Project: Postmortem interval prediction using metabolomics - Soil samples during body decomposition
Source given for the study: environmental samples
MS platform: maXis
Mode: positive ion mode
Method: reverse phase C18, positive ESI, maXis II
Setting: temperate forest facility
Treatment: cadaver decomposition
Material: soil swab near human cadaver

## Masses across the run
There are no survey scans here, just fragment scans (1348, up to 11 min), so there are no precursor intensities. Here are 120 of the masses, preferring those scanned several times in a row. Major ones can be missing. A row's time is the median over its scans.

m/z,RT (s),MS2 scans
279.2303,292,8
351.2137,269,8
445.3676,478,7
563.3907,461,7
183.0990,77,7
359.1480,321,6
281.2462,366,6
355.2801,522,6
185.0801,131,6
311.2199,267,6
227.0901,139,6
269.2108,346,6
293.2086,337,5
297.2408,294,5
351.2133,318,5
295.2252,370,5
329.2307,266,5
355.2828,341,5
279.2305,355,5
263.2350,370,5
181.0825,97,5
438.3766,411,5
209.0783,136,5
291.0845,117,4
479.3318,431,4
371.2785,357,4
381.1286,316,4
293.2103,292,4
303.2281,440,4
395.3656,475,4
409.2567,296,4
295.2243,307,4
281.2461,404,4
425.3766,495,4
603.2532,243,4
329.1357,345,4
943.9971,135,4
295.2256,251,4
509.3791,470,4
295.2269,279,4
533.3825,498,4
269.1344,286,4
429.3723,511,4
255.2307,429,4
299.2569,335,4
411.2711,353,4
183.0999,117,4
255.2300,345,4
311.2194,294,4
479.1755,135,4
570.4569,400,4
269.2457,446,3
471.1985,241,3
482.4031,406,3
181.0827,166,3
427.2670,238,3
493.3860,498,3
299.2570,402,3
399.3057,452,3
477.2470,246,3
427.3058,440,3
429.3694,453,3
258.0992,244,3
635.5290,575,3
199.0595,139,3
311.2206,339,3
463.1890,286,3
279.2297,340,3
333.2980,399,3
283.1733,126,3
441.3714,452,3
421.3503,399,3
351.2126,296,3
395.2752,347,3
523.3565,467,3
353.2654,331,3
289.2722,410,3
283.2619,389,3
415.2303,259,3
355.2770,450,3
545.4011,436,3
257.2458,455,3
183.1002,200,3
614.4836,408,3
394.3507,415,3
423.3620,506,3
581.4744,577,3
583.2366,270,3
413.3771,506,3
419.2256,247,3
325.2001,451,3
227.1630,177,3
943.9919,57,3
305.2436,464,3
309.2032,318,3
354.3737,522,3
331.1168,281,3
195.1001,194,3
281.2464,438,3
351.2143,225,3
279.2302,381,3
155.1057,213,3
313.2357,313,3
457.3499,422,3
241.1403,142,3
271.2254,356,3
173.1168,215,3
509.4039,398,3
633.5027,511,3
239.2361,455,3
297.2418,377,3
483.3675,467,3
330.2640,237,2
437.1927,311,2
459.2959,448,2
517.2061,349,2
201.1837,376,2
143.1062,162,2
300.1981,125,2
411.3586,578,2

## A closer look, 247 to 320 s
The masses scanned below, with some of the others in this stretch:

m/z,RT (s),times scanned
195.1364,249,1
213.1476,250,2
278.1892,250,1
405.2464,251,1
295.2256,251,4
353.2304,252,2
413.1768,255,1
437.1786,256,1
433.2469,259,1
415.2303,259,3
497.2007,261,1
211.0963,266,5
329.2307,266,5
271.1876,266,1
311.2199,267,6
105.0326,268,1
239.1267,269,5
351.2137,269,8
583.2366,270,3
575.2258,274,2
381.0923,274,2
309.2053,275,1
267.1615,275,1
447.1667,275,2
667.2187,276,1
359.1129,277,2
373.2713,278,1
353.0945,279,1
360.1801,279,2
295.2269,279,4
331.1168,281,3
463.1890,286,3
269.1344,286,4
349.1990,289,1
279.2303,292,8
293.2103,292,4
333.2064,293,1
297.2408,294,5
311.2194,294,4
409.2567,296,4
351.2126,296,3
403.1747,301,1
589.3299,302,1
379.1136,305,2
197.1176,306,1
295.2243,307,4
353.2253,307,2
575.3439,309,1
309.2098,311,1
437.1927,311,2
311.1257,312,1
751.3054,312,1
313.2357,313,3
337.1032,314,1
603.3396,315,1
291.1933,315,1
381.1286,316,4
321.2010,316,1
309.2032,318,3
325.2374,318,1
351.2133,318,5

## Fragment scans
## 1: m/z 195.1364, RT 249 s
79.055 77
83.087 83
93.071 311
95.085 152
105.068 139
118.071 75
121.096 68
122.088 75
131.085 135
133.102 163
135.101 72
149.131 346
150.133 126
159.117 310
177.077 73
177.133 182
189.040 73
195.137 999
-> The ion is C12H19O2+. Confidence 0.99.
Candidates, with the chance of each: Sedanolide, CCCCC1OC(=O)C2=CCCCC21 as [M+H]+: 10% | 5-(6-Methyl-6-hydroxyheptyl)furan-2(5H)-one, CC(C)(O)CCCCCC1C=CC(=O)O1 as [M+H-H2O]+: 9% | 4,4,8-trimethyl-1-oxaspiro[4.5]dec-6-en-2-one, CC1C=CC2(CC1)OC(=O)CC2(C)C as [M+H]+: 9% | other: 72%

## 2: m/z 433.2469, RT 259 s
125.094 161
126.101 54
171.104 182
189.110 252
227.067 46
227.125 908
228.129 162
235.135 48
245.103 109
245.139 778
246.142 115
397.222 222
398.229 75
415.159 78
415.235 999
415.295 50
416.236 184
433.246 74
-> Losses from the precursor: H2O to 415.235. Ion formula probably C21H37O9+.

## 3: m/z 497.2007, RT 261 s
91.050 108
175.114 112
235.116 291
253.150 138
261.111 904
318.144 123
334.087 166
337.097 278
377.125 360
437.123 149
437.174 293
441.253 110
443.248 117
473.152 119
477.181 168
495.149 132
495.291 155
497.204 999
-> No annotation.

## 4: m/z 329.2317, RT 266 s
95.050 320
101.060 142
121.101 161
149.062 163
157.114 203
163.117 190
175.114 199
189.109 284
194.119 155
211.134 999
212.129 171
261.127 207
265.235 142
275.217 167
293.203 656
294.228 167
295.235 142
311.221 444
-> Losses from the precursor: H2O to 311.221. Ion formula probably C18H33O5+. Much of the strong signal is not assigned to this ion.

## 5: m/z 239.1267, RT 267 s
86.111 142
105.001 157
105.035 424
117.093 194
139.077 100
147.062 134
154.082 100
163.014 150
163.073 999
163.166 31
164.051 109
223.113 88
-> C13H19O4+; most likely C13H18O4 as [M+H]+. No structure assigned. Confidence 0.84. Likely class: Benzene and substituted derivatives. This scan alone may not settle the call.
Candidates for C13H18O4 [M+H]+, with the chance of each: 1-(2-hydroxypropoxy)propan-2-yl benzoate, CC(O)COCC(C)OC(=O)c1ccccc1: 29% | 1-(1-hydroxypropan-2-yloxy)propan-2-yl benzoate, CC(CO)OCC(C)OC(=O)c1ccccc1: 6% | other: 65%

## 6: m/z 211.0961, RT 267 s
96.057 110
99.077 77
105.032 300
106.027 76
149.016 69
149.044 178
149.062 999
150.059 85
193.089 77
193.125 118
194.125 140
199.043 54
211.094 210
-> The ion is C11H15O4+. This scan alone may not settle the call. Much of the strong signal is not assigned to this ion.

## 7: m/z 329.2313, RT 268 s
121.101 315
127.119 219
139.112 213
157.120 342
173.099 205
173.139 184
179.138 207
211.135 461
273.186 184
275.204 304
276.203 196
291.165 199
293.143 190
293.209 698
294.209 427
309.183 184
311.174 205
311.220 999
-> Losses from the precursor: H2O to 311.220, 2 H2O to 293.209. Ion formula probably C18H33O5+.

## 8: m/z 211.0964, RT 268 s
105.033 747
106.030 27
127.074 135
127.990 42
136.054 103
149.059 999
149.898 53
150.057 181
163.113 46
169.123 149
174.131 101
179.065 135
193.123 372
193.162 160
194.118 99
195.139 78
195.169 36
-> [M+H]+ of C11H14O4, probably 2-(2-Hydroxyethoxy)ethyl benzoate, O=C(OCCOCCO)c1ccccc1. Confidence 0.77. Likely class: Benzene and substituted derivatives. This scan alone may not settle the call.
Candidates for C11H14O4 [M+H]+, with the chance of each: 2-(2-Hydroxyethoxy)ethyl benzoate, O=C(OCCOCCO)c1ccccc1: 77% | other: 23%

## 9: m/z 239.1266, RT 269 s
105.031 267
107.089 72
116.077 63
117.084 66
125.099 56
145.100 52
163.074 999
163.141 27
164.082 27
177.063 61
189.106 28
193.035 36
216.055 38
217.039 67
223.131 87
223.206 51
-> C13H19O4+; most likely C13H18O4 as [M+H]+. No structure assigned. Confidence 0.93. Likely class: Benzene and substituted derivatives. This scan alone may not settle the call.
Candidates for C13H18O4 [M+H]+, with the chance of each: 1-(2-hydroxypropoxy)propan-2-yl benzoate, CC(O)COCC(C)OC(=O)c1ccccc1: 17% | 1-(1-hydroxypropan-2-yloxy)propan-2-yl benzoate, CC(CO)OCC(C)OC(=O)c1ccccc1: 8% | 2-(2-hydroxypropoxy)propyl benzoate, CC(O)COC(C)COC(=O)c1ccccc1: 8% | 3-(3-hydroxypropoxy)propyl benzoate, O=C(OCCCOCCCO)c1ccccc1: 5% | 2-(1-hydroxypropan-2-yloxy)propyl benzoate, CC(CO)OC(C)COC(=O)c1ccccc1: 4% | other: 58%

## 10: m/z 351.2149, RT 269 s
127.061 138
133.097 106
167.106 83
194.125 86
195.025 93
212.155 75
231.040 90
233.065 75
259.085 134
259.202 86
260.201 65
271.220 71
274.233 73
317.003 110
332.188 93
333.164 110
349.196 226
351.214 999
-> Ion formula probably C18H32NaO5+. This ion alone may not settle the call.

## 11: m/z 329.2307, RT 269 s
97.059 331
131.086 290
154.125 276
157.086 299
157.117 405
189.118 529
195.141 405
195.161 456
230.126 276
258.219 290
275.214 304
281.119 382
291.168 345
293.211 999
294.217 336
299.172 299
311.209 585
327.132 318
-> Losses from the precursor: 2 H2O to 293.211. Ion formula probably C18H33O5+. Much of the strong signal is not assigned to this ion.

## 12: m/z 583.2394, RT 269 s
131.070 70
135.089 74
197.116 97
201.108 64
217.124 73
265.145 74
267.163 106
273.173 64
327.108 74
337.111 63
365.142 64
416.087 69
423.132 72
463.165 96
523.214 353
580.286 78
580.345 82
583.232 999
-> Ranked ion formulas (unconfirmed): C26H39N4O9S+, score 0.14.

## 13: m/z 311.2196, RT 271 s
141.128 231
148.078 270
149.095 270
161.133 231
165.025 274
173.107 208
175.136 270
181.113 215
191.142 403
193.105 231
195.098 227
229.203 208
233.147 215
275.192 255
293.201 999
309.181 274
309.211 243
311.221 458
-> Ion formula probably C18H31O4+. This scan alone may not settle the call. Much of the strong signal is not assigned to this ion.

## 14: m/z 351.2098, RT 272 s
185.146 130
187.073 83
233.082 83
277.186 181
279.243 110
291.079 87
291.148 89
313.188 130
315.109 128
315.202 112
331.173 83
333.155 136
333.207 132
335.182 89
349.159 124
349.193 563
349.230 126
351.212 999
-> Ion formula probably C18H32NaO5+. This ion alone may not settle the call. Much of the strong signal is not assigned to this ion.

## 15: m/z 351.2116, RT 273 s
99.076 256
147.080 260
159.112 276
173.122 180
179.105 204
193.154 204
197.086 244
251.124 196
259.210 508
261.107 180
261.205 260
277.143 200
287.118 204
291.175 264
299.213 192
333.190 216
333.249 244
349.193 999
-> Ion formula probably C18H32NaO5+. This ion alone may not settle the call.

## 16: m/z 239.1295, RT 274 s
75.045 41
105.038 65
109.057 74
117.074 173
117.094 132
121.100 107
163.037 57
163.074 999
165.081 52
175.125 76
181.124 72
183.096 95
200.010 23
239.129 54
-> C13H19O4+; most likely C13H18O4 as [M+H]+. No structure assigned. Confidence 0.90. Likely class: Benzene and substituted derivatives. This scan alone may not settle the call.

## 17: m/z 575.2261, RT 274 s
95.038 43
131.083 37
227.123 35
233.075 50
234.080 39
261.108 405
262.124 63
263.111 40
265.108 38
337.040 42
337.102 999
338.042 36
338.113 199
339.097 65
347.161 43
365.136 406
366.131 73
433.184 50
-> C31H36NaO9+; most likely C31H36O9 as [M+Na]+. No structure assigned. This scan alone may not settle the call. Confidence 0.73.

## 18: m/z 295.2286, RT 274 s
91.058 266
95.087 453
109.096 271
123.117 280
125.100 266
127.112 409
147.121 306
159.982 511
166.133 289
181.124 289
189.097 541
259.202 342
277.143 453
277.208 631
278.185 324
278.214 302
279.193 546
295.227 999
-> Ion formula probably C18H31O3+. This scan alone may not settle the call. Much of the strong signal is not assigned to this ion.

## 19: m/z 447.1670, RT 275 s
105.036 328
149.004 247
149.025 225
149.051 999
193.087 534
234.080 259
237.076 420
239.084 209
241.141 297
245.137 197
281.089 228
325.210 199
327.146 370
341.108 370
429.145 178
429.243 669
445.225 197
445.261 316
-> The ion is C23H27O9+. This scan alone may not settle the call. Much of the strong signal is not assigned to this ion.

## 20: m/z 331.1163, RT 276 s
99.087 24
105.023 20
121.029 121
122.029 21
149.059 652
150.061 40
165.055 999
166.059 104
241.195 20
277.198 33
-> C18H19O6+; most likely C18H18O6 as [M+H]+. No structure assigned. Confidence 0.95. Likely class: Benzene and substituted derivatives.
Candidates for C18H18O6 [M+H]+, with the chance of each: O=C(OCCOCCOC(=O)c1ccc(O)cc1)c1ccccc1 (in silico): 9% | O=C(OCCOCCOC(=O)c1ccccc1O)c1ccccc1 (in silico): 5% | other: 86%

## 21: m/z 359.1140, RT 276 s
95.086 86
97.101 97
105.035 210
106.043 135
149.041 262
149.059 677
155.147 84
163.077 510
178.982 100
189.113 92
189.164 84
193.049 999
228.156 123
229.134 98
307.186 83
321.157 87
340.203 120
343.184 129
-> By mass alone: 97.101 C7H13+, 95.086 C7H11+.

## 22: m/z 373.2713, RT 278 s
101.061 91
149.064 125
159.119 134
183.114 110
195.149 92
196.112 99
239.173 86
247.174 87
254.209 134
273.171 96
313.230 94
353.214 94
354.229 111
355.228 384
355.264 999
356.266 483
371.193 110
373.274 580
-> Losses from the precursor: H2O to 355.264. Ion formula probably C24H37O3+.

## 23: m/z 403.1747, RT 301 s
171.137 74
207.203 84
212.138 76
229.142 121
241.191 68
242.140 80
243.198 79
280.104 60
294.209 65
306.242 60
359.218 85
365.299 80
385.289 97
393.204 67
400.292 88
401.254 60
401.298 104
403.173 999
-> No confident match or formula.

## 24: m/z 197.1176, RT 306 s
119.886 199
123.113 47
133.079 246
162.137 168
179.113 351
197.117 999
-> The ion is C11H17O3+. This scan alone may not settle the call.

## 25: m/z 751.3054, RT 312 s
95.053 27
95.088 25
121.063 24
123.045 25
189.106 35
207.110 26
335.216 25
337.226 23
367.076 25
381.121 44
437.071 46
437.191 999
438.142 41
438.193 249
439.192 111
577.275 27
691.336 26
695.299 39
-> Ranked ion formulas (unconfirmed): C40H51N2O8S2+, score 0.31.

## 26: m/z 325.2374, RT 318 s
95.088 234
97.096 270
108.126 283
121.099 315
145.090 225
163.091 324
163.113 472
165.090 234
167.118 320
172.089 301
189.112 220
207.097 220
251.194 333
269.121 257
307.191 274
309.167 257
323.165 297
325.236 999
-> Ion formula probably C19H33O4+. The call may need more than this one scan. Much of the strong signal is not assigned to this ion.

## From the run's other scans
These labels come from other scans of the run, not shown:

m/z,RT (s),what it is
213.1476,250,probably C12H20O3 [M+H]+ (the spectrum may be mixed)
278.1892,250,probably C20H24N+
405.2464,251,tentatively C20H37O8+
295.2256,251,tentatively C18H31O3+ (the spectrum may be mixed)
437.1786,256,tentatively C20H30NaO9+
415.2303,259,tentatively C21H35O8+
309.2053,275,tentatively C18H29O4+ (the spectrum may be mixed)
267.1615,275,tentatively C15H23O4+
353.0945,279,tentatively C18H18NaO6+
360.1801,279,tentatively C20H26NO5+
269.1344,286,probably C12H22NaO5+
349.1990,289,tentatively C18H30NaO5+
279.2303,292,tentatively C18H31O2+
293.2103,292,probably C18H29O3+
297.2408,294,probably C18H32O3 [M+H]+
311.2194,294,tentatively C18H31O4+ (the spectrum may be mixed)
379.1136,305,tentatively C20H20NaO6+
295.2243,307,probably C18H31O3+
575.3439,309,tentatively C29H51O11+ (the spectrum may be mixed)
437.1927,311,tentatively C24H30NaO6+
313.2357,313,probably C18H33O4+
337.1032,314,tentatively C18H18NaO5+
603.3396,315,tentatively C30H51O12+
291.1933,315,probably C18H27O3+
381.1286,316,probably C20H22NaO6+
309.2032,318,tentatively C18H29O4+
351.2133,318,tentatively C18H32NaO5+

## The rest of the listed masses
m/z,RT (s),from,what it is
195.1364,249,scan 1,C12H19O2+
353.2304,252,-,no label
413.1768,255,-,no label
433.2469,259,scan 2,tentatively C21H37O9+
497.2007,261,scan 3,no label
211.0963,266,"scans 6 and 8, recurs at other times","likely 2-(2-Hydroxyethoxy)ethyl benzoate, C11H14O4 [M+H]+, usually a lab contaminant (perhaps background, or a peak's tail)"
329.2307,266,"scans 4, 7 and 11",tentatively C18H33O5+ (the spectrum may be mixed)
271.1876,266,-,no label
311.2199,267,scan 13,tentatively C18H31O4+ (the spectrum may be mixed)
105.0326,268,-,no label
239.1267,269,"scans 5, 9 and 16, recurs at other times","probably C13H18O4 [M+H]+ (perhaps background, or a peak's tail)"
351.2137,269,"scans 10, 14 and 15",tentatively C18H32NaO5+
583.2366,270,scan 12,no label
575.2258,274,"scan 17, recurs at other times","probably C31H36O9 [M+Na]+ (perhaps background, or a peak's tail)"
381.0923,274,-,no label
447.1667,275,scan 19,probably C23H27O9+ (the spectrum may be mixed)
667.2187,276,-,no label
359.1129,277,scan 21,no label
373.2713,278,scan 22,tentatively C24H37O3+
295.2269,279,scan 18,tentatively C18H31O3+ (the spectrum may be mixed)
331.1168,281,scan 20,probably C18H18O6 [M+H]+
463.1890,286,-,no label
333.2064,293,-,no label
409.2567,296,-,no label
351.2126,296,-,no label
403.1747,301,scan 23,no label
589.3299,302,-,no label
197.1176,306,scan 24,probably C11H17O3+
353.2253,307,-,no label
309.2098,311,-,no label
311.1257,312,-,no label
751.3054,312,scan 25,no label
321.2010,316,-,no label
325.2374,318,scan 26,tentatively C19H33O4+ (the spectrum may be mixed)